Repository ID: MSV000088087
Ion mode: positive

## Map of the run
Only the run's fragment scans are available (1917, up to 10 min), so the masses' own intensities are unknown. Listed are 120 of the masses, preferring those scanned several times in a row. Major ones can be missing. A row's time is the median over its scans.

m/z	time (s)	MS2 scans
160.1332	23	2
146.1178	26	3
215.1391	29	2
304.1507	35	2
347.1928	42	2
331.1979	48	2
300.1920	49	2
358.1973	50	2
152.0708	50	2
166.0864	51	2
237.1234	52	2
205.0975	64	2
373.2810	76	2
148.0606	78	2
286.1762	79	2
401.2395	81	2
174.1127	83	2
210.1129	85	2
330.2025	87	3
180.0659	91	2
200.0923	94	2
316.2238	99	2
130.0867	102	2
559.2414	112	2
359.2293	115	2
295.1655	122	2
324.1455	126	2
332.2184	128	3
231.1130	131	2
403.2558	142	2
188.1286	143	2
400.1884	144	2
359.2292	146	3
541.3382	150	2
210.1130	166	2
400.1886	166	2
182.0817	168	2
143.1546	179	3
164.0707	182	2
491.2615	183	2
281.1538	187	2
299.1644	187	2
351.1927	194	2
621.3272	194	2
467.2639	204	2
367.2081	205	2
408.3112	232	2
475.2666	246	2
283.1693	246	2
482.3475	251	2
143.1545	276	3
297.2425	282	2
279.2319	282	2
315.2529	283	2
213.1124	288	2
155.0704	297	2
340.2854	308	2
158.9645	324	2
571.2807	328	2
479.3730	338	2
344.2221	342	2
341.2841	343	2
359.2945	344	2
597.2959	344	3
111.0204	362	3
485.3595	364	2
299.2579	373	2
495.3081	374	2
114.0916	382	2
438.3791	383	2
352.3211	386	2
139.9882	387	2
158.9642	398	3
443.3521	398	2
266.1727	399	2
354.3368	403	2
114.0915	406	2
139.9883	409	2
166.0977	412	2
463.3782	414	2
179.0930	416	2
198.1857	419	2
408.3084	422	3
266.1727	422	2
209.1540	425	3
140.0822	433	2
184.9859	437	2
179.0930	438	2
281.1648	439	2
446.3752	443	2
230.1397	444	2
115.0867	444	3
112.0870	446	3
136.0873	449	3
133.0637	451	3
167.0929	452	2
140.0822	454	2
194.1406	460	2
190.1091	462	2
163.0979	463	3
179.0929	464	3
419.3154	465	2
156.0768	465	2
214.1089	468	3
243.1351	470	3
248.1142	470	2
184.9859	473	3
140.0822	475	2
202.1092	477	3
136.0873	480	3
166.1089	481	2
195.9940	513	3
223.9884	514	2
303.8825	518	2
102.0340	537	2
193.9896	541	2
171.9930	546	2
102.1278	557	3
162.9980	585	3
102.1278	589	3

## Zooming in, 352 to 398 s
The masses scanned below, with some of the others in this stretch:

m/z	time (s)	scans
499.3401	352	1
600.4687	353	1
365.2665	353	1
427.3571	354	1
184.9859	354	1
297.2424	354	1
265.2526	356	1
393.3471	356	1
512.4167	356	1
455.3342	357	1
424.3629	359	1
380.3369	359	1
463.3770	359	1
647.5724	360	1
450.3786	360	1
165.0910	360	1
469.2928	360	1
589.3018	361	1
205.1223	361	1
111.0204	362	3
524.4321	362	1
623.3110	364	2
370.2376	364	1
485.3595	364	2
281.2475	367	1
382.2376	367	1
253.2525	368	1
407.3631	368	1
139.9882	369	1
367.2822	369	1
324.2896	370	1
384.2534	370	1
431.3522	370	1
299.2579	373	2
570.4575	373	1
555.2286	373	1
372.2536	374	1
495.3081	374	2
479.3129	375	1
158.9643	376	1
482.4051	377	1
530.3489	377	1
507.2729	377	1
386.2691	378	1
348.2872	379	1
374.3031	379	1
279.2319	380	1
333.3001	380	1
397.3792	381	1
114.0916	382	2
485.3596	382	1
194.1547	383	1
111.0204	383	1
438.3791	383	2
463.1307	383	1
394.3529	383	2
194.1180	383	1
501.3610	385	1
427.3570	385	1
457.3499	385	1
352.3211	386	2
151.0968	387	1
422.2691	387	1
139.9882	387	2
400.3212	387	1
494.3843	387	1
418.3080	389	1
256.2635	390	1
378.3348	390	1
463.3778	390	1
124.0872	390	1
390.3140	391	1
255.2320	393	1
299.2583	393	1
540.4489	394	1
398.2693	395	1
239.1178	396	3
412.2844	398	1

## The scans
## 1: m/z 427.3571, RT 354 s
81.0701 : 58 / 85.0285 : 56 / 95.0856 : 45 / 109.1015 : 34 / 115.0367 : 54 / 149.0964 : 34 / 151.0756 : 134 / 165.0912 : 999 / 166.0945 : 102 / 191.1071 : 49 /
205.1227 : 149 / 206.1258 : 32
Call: The ion is C29H47O2+.
Peak formulas, by exact mass:
  81.0701: C6H9+
  85.0285: C4H5O2+
  95.0856: C7H11+
  151.0756: C9H11O2+
  165.0912: C10H13O2+
  191.1071: C12H15O2+
  205.1227: C13H17O2+
Chance of each structure for C29H46O2 [M+H]+:
  CC(C)=CCCC(C)=CCCC(C)CCCC1(C)CCc2c(C)c(O)c(C)c(C)c2O1 0.46
  CC(C)=CCCC(C)=CCCC(C)=CCCC(C)CCc1c(C)c(O)c(C)c(C)c1O 0.06
  something else 0.48

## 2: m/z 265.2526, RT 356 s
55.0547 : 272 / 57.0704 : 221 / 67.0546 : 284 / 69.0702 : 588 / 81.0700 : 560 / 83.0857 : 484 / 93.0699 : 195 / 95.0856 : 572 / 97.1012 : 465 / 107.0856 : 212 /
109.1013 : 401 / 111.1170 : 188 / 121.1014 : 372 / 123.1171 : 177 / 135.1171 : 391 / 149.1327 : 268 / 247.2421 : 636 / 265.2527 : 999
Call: The ion is C18H33O+.
Peak formulas, by exact mass:
  55.0547: C4H7+
  57.0704: C4H9+
  67.0546: C5H7+ (C13H26O lost)
  69.0702: C5H9+ (C13H24O lost)
  81.0700: C6H9+ (C12H24O lost)
  83.0857: C6H11+ (C12H22O lost)
  93.0699: C7H9+ (C11H24O lost)
  95.0856: C7H11+ (C11H22O lost)
  97.1012: C7H13+ (C11H20O lost)
  107.0856: C8H11+ (C10H22O lost)
  109.1013: C8H13+ (C10H20O lost)
  111.1170: C8H15+ (C10H18O lost)
  121.1014: C9H13+ (C9H20O lost)
  123.1171: C9H15+ (C9H18O lost)
  135.1171: C10H15+ (C8H18O lost)
  149.1327: C11H17+ (C7H16O lost)
  247.2421: C18H31+ (H2O lost)
  265.2527: C18H33O+ precursor

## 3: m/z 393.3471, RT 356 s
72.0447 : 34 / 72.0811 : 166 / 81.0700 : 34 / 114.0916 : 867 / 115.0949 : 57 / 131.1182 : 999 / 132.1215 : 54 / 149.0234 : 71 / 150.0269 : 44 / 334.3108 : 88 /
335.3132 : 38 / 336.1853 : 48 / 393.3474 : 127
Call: Likely formula C24H44N2O2 ([M+H]+, ion C24H45N2O2+).
Peak formulas, by exact mass:
  72.0811: C4H10N+
  114.0916: C6H12NO+
  131.1182: C6H15N2O+
  334.3108: C22H40NO+ (C2H5NO lost)
  393.3474: C24H45N2O2+ precursor

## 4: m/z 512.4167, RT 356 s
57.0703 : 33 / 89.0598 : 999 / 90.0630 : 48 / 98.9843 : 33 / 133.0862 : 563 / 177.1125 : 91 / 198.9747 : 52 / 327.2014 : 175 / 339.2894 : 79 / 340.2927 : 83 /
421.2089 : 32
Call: Likely formula C26H54O8 ([M+NH4]+, ion C26H58NO8+). Likely class: Organooxygen compounds.
Peak formulas, by exact mass:
  89.0598: C4H9O2+
  133.0862: C6H13O3+
  177.1125: C8H17O4+
  327.2014: C14H31O8+ (C12H27N lost)

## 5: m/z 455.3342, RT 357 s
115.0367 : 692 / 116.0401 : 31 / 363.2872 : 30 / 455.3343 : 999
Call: Likely formula C24H48O6 ([M+Na]+, ion C24H48NaO6+).
Peak formulas, by exact mass:
  115.0367: C3H8NaO3+
  363.2872: C21H40NaO3+ (C3H8O3 lost)
  455.3343: C24H48NaO6+ precursor

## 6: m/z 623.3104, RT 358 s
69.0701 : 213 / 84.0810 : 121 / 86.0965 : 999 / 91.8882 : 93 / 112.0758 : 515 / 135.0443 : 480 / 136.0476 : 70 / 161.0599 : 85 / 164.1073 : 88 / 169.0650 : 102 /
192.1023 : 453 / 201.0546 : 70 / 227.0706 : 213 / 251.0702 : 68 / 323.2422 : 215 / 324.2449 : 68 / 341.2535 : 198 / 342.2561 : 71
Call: Best ion formula, uncertain: C38H43N2O6+. A better scan would help confirm this.
Peak formulas, by exact mass:
  69.0701: C5H9+
  84.0810: C5H10N+
  86.0965: C5H12N+
  112.0758: C6H10NO+
  135.0443: C8H7O2+
  161.0599: C10H9O2+
  164.1073: C10H14NO+
  169.0650: C12H9O+
  192.1023: C11H14NO2+
  201.0546: C12H9O3+
  227.0706: C14H11O3+
  251.0702: C16H11O3+

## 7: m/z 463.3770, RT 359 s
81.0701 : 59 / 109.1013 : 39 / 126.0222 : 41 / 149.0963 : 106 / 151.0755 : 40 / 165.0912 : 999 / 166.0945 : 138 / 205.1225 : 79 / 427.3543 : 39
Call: Likely formula C29H50O4 ([M+H]+, ion C29H51O4+).
Peak formulas, by exact mass:
  81.0701: C6H9+
  149.0963: C10H13O+
  151.0755: C9H11O2+
  165.0912: C10H13O2+
  205.1225: C13H17O2+
Chance of each structure for C29H50O4 [M+H]+:
  Cc1c(C)c2c(c(C)c1O)CCC(C)(CCCC(C)CCCC(C)(O)CCCC(C)(C)O)O2 0.18
  Cc1c(C)c2c(c(C)c1O)CCC(C)(CCCC(C)CC(O)CC(C)CCCC(C)(C)O)O2 0.05
  CC1=C(C)C(=O)C(CCC(C)(O)CCCC(C)CCCC(C)CCCC(C)CO)=C(C)C1=O 0.05
  something else 0.72

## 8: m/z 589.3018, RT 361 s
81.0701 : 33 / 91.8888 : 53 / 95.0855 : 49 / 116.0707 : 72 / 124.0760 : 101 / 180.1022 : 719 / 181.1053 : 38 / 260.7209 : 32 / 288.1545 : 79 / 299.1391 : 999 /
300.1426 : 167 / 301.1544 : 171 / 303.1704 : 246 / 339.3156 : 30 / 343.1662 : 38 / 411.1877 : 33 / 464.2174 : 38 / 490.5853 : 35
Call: [M+H]+ of C33H40N4O6; a weak lead is C=CC1=C(C)C(Cc2[nH]c(Cc3[nH]c(C=C4NC(=O)C(C)=C4CC)c(C)c3CCC(=O)O)c(CCC(=O)O)c2C)NC1=O or something close to it.
Peak formulas, by exact mass:
  95.0855: C7H11+
  116.0707: C5H10NO2+
  124.0760: C7H10NO+
  180.1022: C10H14NO2+
  299.1391: C17H19N2O3+
  301.1544: C17H21N2O3+
  303.1704: C17H23N2O3+

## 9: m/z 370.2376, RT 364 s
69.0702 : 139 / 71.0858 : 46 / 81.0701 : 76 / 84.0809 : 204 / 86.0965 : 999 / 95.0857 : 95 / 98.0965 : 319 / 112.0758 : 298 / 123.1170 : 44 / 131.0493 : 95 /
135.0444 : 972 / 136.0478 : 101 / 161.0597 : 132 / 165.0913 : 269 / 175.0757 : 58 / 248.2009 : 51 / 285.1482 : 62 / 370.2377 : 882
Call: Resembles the [M+H]+ spectrum of Piperolein B (O=C(CCCCCCC=Cc1ccc2c(c1)OCO2)N1CCCCC1, m/z 344.2220); the precursor differs by +C2H2. Ion C23H32NO3+, neutral C23H31NO3. Treat the relationship as a lead only.
Peak formulas, by exact mass:
  69.0702: C5H9+
  84.0809: C5H10N+
  86.0965: C5H12N+
  95.0857: C7H11+
  98.0965: C6H12N+
  112.0758: C6H10NO+
  131.0493: C9H7O+
  135.0444: C8H7O2+
  161.0597: C10H9O2+
  175.0757: C11H11O2+ (C12H21NO lost)
  248.2009: C16H26NO+ (C7H6O2 lost)
  285.1482: C18H21O3+ (C5H11N lost)
  370.2377: C23H32NO3+ precursor

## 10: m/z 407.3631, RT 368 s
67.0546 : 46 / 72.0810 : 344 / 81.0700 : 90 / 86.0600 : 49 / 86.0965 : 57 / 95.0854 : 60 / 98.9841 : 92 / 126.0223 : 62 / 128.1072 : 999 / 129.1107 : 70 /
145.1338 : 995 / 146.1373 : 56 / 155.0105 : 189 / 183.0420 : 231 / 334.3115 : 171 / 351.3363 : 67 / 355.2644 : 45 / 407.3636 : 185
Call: Likely formula C25H46N2O2 ([M+H]+, ion C25H47N2O2+).
Peak formulas, by exact mass:
  67.0546: C5H7+
  72.0810: C4H10N+
  81.0700: C6H9+
  86.0600: C4H8NO+
  86.0965: C5H12N+
  95.0854: C7H11+
  128.1072: C7H14NO+
  145.1338: C7H17N2O+
  334.3115: C22H40NO+ (C3H7NO lost)
  407.3636: C25H47N2O2+ precursor
Chance of each structure for C25H46N2O2 [M+H]+:
  CCCCCC=CCC=CCCCCCCCC(=O)NCCCCNC(=O)CC (in silico) 0.15
  something else 0.85

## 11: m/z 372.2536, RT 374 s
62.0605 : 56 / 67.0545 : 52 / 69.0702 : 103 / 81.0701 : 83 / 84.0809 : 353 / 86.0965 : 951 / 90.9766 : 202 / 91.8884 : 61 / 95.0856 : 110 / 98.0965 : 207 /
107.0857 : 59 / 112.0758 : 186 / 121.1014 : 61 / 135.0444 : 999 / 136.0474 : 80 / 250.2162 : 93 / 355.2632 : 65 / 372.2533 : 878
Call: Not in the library, but it fragments like Piperolein B (O=C(CCCCCCC=Cc1ccc2c(c1)OCO2)N1CCCCC1) offset by +28.0313 = +C2H4. Ion C23H34NO3+, neutral C23H33NO3. Treat the relationship as a lead only.
Peak formulas, by exact mass:
  67.0545: C5H7+
  69.0702: C5H9+
  84.0809: C5H10N+
  86.0965: C5H12N+
  95.0856: C7H11+
  98.0965: C6H12N+
  107.0857: C8H11+
  112.0758: C6H10NO+
  135.0444: C8H7O2+
  250.2162: C16H28NO+ (C7H6O2 lost)
  372.2533: C23H34NO3+ precursor

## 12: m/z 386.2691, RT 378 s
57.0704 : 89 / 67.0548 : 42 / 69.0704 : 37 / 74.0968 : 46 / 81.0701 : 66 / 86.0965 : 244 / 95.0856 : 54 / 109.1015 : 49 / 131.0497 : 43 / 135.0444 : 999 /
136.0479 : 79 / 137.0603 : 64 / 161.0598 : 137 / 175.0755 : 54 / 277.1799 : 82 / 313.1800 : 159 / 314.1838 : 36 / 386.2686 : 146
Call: [M+H]+ of C24H35NO3; a weak lead is CC(C)CNC(=O)C=CCCCCCCCCC=Cc1ccc2c(c1)OCO2 or something close to it. Likely class: Benzodioxoles.
Peak formulas, by exact mass:
  57.0704: C4H9+
  67.0548: C5H7+
  74.0968: C4H12N+
  81.0701: C6H9+
  86.0965: C5H12N+
  95.0856: C7H11+
  109.1015: C8H13+
  131.0497: C9H7O+
  135.0444: C8H7O2+
  137.0603: C8H9O2+
  161.0598: C10H9O2+
  175.0755: C11H11O2+
  277.1799: C17H25O3+ (C7H11N lost)
  313.1800: C20H25O3+ (C4H11N lost)
  386.2686: C24H36NO3+ precursor

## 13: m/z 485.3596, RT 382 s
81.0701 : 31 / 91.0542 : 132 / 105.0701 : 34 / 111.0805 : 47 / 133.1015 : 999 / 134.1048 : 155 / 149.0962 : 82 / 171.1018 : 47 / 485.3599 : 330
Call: Likely formula C29H50O4 ([M+Na]+, ion C29H50NaO4+). Likely class: Prenol lipids. Another ion of the same compound would help confirm this.
Peak formulas, by exact mass:
  91.0542: C7H7+
  111.0805: C7H11O+
  133.1015: C10H13+
  149.0962: C10H13O+
  171.1018: C9H15O3+
  485.3599: C29H50NaO4+ precursor

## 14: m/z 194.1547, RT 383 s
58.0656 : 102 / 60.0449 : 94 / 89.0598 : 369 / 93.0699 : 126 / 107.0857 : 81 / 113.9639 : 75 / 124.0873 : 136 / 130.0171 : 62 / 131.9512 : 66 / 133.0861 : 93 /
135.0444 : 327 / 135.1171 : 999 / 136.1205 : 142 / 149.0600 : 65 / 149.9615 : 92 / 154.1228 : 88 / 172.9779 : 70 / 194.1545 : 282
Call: Best ion formula, uncertain: C12H20NO+. Possibly formed in the source.
Peak formulas, by exact mass:
  58.0656: C3H8N+ (C9H12O lost)
  60.0449: C2H6NO+ (C10H14 lost)
  93.0699: C7H9+ (C5H11NO lost)
  107.0857: C8H11+ (C4H9NO lost)
  135.1171: C10H15+ (C2H5NO lost)
  154.1228: C9H16NO+ (C3H4 lost)
  194.1545: C12H20NO+ precursor

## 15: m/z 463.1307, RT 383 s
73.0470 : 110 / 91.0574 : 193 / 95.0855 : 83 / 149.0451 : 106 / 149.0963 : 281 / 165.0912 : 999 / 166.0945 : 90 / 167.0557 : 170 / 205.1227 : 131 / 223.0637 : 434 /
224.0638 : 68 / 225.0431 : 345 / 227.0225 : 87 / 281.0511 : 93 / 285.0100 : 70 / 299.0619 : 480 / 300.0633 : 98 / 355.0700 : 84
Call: Reads as siloxane background ion.

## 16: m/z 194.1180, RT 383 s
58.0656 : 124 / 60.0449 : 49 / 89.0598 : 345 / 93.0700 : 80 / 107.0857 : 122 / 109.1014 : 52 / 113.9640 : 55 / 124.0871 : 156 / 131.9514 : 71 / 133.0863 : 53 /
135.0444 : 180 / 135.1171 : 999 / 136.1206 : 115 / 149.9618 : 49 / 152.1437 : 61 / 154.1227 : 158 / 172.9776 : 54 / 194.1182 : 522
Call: Best ion formula, uncertain: C11H16NO2+.
Peak formulas, by exact mass:
  58.0656: C3H8N+ (C8H8O2 lost)
  60.0449: C2H6NO+ (C9H10O lost)
  93.0700: C7H9+ (C4H7NO2 lost)
  107.0857: C8H11+ (C3H5NO2 lost)
  109.1014: C8H13+ (C3H3NO2 lost)
  135.0444: C8H7O2+ (C3H9N lost)
  135.1171: C10H15+ (CHNO2 lost)
  194.1182: C11H16NO2+ precursor

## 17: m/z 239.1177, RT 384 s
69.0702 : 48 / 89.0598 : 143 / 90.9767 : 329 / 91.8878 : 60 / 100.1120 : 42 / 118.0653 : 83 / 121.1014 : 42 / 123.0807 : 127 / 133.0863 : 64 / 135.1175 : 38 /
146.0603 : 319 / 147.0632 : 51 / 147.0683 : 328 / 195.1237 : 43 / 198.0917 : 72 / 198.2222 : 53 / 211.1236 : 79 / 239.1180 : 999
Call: Best ion formula, uncertain: C15H15N2O+. The call may need more than this one scan.
Peak formulas, by exact mass:
  69.0702: C5H9+ (C10H6N2O lost)
  118.0653: C8H8N+ (C7H7NO lost)
  123.0807: C8H11O+ (C7H4N2 lost)
  146.0603: C9H8NO+ (C6H7N lost)
  147.0683: C9H9NO+•
  198.0917: C13H12NO+ (C2H3N lost)
  211.1236: C14H15N2+ (CO lost)
  239.1180: C15H15N2O+ precursor

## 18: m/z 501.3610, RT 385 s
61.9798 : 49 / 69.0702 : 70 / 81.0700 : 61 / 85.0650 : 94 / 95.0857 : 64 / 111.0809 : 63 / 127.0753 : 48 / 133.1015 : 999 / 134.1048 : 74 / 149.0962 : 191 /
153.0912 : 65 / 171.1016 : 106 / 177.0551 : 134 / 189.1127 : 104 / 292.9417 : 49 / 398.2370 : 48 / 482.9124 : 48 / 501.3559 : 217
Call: Formula candidates: C28H53O5S+, score 0.74. Top candidate: [M+H]+ of C28H52O5S. Assuming C28H53O5S+: fragment formulas: 189.1127 C9H17O4+, 177.0551 C10H9O3+, 171.1016 C9H15O3+, 153.0912 C9H13O2+, 149.0962 C10H13O+, 133.1015 C10H13+, 127.0753 C7H11O2+, 111.0809 C7H11O+, 95.0857 C7H11+, 85.0650 C5H9O+, 81.0700 C6H9+, 69.0702 C5H9+. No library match.

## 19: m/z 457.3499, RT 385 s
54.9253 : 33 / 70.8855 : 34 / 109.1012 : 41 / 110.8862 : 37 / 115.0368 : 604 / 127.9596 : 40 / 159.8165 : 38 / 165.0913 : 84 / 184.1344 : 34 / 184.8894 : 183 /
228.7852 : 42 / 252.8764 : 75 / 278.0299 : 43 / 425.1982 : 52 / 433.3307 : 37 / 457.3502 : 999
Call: By mass alone: 165.0913 C10H13O2+, 109.1012 C8H13+. No confident formula. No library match.

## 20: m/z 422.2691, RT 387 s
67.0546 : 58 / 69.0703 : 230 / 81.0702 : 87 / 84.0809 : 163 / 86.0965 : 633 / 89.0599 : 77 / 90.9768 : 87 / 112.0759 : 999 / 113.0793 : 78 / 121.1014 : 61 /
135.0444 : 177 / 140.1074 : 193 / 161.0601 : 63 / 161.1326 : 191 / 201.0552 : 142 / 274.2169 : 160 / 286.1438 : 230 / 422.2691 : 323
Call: Likely formula C27H35NO3 ([M+H]+, ion C27H36NO3+).
Peak formulas, by exact mass:
  67.0546: C5H7+
  69.0703: C5H9+
  81.0702: C6H9+
  84.0809: C5H10N+
  86.0965: C5H12N+
  112.0759: C6H10NO+
  121.1014: C9H13+
  135.0444: C8H7O2+
  140.1074: C8H14NO+
  161.0601: C10H9O2+
  161.1326: C12H17+
  201.0552: C12H9O3+
  274.2169: C18H28NO+ (C9H8O2 lost)
  286.1438: C17H20NO3+ (C10H16 lost)
  422.2691: C27H36NO3+ precursor
Chance of each structure for C27H35NO3 [M+H]+:
  CC(C)=CCCC1=CCC(C=Cc2ccc3c(c2)OCO3)C(C(=O)N2CCCCC2)C1 (in silico) 0.10
  something else 0.90

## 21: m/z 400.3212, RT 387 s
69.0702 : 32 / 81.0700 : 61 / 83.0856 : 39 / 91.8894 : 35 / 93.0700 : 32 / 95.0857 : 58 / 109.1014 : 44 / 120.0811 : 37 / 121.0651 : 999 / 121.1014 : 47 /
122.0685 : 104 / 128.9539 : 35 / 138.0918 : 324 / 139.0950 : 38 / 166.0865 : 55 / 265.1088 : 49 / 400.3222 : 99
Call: Likely formula C26H41NO2 ([M+H]+, ion C26H42NO2+). Likely class: Phenols.
Peak formulas, by exact mass:
  81.0700: C6H9+
  95.0857: C7H11+
  109.1014: C8H13+
  121.0651: C8H9O+
  121.1014: C9H13+
  138.0918: C8H12NO+
  166.0865: C9H12NO2+
  400.3222: C26H42NO2+ precursor

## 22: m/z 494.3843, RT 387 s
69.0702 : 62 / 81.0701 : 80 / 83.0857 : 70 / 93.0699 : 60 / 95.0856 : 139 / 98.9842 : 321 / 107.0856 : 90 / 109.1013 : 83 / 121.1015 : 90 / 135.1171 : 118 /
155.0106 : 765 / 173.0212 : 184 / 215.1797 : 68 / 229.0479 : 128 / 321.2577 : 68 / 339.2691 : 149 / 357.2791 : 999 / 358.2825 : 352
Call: Best ion formula, uncertain: C29H52NO5+. Some main peaks are unassigned, so the spectrum may be mixed.

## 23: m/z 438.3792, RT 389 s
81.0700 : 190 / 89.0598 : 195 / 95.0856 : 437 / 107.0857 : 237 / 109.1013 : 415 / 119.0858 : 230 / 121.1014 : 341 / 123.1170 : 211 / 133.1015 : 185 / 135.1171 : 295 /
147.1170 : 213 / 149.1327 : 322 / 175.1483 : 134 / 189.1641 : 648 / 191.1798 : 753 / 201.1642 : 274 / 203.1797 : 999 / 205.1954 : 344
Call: Likely formula C23H48O6 ([M+NH4]+, ion C23H52NO6+). A better scan would help confirm this.
Peak formulas, by exact mass:
  81.0700: C6H9+
  95.0856: C7H11+
  107.0857: C8H11+
  109.1013: C8H13+
  119.0858: C9H11+
  121.1014: C9H13+
  123.1170: C9H15+
  133.1015: C10H13+
  135.1171: C10H15+
  147.1170: C11H15+
  149.1327: C11H17+
  175.1483: C13H19+
  189.1641: C14H21+
  191.1798: C14H23+
  201.1642: C15H21+
  203.1797: C15H23+
  205.1954: C15H25+
Chance of each structure for C23H48O6 [M+NH4]+:
  2-[2-[2-[2-(2-tridecoxyethoxy)ethoxy]ethoxy]ethoxy]ethanol, CCCCCCCCCCCCCOCCOCCOCCOCCOCCO 0.19
  CCCCCCCCCCCC(C)OCCOCCOCCOCCOCCO (in silico) 0.05
  something else 0.76

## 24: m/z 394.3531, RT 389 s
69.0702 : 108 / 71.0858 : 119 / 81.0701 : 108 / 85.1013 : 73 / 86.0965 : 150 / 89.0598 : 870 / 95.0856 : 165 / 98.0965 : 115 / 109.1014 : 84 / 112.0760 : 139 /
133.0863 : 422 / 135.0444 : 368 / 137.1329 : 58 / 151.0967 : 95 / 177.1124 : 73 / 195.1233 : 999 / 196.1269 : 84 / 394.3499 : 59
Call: Best ion formula, uncertain: C21H48NO5+.
Peak formulas, by exact mass:
  69.0702: C5H9+
  71.0858: C5H11+
  81.0701: C6H9+
  85.1013: C6H13+
  95.0856: C7H11+
  109.1014: C8H13+
  137.1329: C10H17+
  151.0967: C6H15O4+
  195.1233: C8H19O5+ (C13H29N lost)
  394.3499: C21H48NO5+ precursor
Chance of each structure for C21H44O5 [M+NH4]+:
  2-[2-[2-(2-tridecoxyethoxy)ethoxy]ethoxy]ethanol, CCCCCCCCCCCCCOCCOCCOCCOCCO 0.32
  something else 0.68

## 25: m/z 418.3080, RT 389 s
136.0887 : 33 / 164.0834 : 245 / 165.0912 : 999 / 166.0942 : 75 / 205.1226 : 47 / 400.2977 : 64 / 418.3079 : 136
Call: By mass alone: 165.0912 C10H13O2+. Formula candidates: C22H45NO4P+, score 0.59. Top candidate: [M+H]+ of C22H44NO4P. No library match.

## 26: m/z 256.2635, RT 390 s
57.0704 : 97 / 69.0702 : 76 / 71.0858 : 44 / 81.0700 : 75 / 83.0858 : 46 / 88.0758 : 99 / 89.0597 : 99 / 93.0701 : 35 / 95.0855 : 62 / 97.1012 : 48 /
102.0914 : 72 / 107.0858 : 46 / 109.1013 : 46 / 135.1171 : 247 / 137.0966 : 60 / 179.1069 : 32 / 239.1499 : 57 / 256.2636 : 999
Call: The ion is C16H34NO+.
Peak formulas, by exact mass:
  57.0704: C4H9+ (C12H25NO lost)
  69.0702: C5H9+ (C11H25NO lost)
  71.0858: C5H11+ (C11H23NO lost)
  81.0700: C6H9+
  83.0858: C6H11+ (C10H23NO lost)
  88.0758: C4H10NO+ (C12H24 lost)
  93.0701: C7H9+
  95.0855: C7H11+
  97.1012: C7H13+ (C9H21NO lost)
  102.0914: C5H12NO+ (C11H22 lost)
  107.0858: C8H11+
  109.1013: C8H13+
  135.1171: C10H15+
  256.2636: C16H34NO+ precursor
Chance of each structure:
  Palmitamide, CCCCCCCCCCCCCCCC(N)=O as [M+H]+ 0.20
  hexadec-7-en-2-one, CCCCCCCCC=CCCCCC(C)=O as [M+NH4]+ 0.06
  something else 0.74

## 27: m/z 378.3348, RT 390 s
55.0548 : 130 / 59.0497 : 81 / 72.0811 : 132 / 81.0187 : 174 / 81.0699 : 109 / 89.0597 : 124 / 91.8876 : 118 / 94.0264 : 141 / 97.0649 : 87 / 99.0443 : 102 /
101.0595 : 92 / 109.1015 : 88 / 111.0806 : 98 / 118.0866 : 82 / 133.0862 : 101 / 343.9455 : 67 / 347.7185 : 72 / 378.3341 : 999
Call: Likely formula C22H45NO2 ([M+Na]+, ion C22H45NNaO2+). Another ion of the same compound would help confirm this.
Peak formulas, by exact mass:
  55.0548: C4H7+
  59.0497: C3H7O+
  72.0811: C4H10N+
  81.0699: C6H9+
  94.0264: C3H5NNaO+
  97.0649: C6H9O+
  99.0443: C5H7O2+
  101.0595: C5H9O2+
  109.1015: C8H13+
  111.0806: C7H11O+
  118.0866: C5H12NO2+
  378.3341: C22H45NNaO2+ precursor

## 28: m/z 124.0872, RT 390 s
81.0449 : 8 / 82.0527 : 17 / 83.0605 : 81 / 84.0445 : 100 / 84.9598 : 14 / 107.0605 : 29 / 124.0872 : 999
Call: Best ion formula, uncertain: C6H10N3+.
Peak formulas, by exact mass:
  81.0449: C4H5N2+ (C2H5N lost)
  83.0605: C4H7N2+ (C2H3N lost)
  107.0605: C6H7N2+ (NH3 lost)
  124.0872: C6H10N3+ precursor

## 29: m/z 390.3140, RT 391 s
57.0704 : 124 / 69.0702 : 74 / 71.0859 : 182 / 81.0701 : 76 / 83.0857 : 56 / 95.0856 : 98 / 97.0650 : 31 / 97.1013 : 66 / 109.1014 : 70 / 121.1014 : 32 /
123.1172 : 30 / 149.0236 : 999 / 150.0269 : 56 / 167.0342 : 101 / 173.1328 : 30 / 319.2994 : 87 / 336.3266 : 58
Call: By mass alone: 109.1014 C8H13+, 97.1013 C7H13+, 95.0856 C7H11+, 83.0857 C6H11+, 81.0701 C6H9+, 71.0859 C5H11+, 69.0702 C5H9+, 57.0704 C4H9+. No confident formula. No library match.

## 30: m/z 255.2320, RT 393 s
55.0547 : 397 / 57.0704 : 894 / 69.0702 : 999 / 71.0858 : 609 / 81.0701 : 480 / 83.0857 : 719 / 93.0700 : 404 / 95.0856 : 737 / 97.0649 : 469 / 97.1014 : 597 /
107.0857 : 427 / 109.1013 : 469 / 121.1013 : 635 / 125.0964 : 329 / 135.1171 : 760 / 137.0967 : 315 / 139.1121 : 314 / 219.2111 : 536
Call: The ion is C16H31O2+.
Peak formulas, by exact mass:
  55.0547: C4H7+
  57.0704: C4H9+ (C12H22O2 lost)
  69.0702: C5H9+ (C11H22O2 lost)
  71.0858: C5H11+ (C11H20O2 lost)
  81.0701: C6H9+ (C10H22O2 lost)
  83.0857: C6H11+ (C10H20O2 lost)
  93.0700: C7H9+
  95.0856: C7H11+ (C9H20O2 lost)
  97.0649: C6H9O+ (C10H22O lost)
  97.1014: C7H13+ (C9H18O2 lost)
  107.0857: C8H11+
  109.1013: C8H13+ (C8H18O2 lost)
  121.1013: C9H13+
  125.0964: C8H13O+ (C8H18O lost)
  135.1171: C10H15+
  137.0967: C9H13O+
  139.1121: C9H15O+ (C7H16O lost)
  219.2111: C16H27+ (2 H2O lost)

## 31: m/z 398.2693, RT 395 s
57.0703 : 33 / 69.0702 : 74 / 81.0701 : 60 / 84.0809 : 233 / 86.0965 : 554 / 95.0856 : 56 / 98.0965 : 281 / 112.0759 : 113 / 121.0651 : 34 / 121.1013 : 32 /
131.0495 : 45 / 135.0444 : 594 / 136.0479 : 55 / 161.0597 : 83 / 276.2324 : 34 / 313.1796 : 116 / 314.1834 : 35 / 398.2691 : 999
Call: Likely formula C25H35NO3 ([M+H]+, ion C25H36NO3+). Likely class: Benzodioxoles.
Peak formulas, by exact mass:
  57.0703: C4H9+
  69.0702: C5H9+
  81.0701: C6H9+
  84.0809: C5H10N+
  86.0965: C5H12N+
  95.0856: C7H11+
  98.0965: C6H12N+
  112.0759: C6H10NO+
  121.0651: C8H9O+
  121.1013: C9H13+
  131.0495: C9H7O+
  135.0444: C8H7O2+
  161.0597: C10H9O2+
  276.2324: C18H30NO+ (C7H6O2 lost)
  313.1796: C20H25O3+ (C5H11N lost)
  398.2691: C25H36NO3+ precursor
Chance of each structure for C25H35NO3 [M+H]+:
  O=C(C=CCCCCCCCCC=Cc1ccc2c(c1)OCO2)N1CCCCC1 0.48
  something else 0.52

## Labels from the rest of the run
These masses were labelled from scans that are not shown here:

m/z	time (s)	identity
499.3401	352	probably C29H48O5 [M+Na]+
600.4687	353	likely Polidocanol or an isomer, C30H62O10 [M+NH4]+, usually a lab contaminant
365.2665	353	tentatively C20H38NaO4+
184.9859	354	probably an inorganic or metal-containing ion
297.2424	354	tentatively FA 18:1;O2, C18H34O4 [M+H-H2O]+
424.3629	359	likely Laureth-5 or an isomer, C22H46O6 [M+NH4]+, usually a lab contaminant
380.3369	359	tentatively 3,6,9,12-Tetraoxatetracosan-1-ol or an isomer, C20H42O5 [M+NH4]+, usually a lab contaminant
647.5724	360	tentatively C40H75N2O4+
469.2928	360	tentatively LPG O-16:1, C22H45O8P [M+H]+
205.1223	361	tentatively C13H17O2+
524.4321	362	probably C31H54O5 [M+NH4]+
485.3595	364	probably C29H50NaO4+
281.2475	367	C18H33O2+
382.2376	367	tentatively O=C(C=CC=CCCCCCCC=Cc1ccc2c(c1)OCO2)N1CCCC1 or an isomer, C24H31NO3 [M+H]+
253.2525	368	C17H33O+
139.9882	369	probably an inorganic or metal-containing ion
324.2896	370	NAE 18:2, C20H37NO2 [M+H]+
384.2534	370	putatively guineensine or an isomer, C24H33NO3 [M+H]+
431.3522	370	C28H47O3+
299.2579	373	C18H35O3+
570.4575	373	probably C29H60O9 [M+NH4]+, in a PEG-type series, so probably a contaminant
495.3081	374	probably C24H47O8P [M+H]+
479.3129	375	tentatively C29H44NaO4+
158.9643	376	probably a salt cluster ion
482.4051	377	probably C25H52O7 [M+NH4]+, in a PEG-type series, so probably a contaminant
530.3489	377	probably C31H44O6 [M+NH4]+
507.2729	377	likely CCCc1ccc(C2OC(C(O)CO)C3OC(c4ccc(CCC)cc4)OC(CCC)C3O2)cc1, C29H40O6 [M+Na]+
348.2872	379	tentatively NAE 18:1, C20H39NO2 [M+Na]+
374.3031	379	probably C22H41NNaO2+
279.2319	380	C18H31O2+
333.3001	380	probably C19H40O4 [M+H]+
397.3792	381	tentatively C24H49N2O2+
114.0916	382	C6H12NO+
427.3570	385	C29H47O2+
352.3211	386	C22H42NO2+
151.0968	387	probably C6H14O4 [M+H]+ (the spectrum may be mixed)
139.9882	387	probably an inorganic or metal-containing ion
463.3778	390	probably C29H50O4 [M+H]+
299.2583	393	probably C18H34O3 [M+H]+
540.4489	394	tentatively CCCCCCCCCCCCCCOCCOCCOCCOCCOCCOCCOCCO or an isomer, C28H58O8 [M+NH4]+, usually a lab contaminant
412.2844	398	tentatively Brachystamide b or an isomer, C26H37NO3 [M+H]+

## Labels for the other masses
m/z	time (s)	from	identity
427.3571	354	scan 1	C29H47O2+
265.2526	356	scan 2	C18H33O+
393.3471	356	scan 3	probably C24H44N2O2 [M+H]+
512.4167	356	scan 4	probably C26H54O8 [M+NH4]+
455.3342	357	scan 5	probably C24H48O6 [M+Na]+
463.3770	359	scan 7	probably C29H50O4 [M+H]+
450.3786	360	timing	probably [M+NH4]+ of the molecule that gives 455.3342 (C24H48O6)
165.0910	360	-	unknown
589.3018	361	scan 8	tentatively C=CC1=C(C)C(Cc2[nH]c(Cc3[nH]c(C=C4NC(=O)C(C)=C4CC)c(C)c3CCC(=O)O)c(CCC(=O)O)c2C)NC1=O or an isomer, C33H40N4O6 [M+H]+
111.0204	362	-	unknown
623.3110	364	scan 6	tentatively C38H43N2O6+
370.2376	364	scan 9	probably C23H31NO3 [M+H]+
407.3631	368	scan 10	probably C25H46N2O2 [M+H]+
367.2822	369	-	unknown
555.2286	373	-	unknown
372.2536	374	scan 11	C23H34NO3+
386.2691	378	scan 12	tentatively CC(C)CNC(=O)C=CCCCCCCCCC=Cc1ccc2c(c1)OCO2 or an isomer, C24H35NO3 [M+H]+
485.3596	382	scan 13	probably C29H50O4 [M+Na]+
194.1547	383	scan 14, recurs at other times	tentatively C12H20NO+ (perhaps background, or a peak's tail)
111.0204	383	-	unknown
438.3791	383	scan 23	probably C23H48O6 [M+NH4]+, in a PEG-type series, so probably a contaminant
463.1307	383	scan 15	probably a siloxane background ion
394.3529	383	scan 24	tentatively C21H48NO5+, in a PEG-type series, so probably a contaminant
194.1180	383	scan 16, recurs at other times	tentatively C11H16NO2+ (perhaps background, or a peak's tail)
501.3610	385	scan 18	unknown
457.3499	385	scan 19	unknown
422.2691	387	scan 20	probably C27H35NO3 [M+H]+
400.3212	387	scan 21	probably C26H41NO2 [M+H]+
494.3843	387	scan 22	tentatively C29H52NO5+ (the spectrum may be mixed)
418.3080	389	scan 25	unknown
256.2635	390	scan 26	C16H34NO+
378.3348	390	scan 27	probably C22H45NO2 [M+Na]+
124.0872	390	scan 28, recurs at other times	tentatively C6H10N3+ (perhaps background, or a peak's tail)
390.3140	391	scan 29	unknown
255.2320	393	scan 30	C16H31O2+
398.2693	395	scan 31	probably C25H35NO3 [M+H]+
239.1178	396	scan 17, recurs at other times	tentatively C15H15N2O+ (perhaps background, or a peak's tail)

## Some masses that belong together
- At 357 s, 2 masses probably come from one molecule, C24H48O6: 455.3342 [M+Na]+ and 450.3786 [M+NH4]+.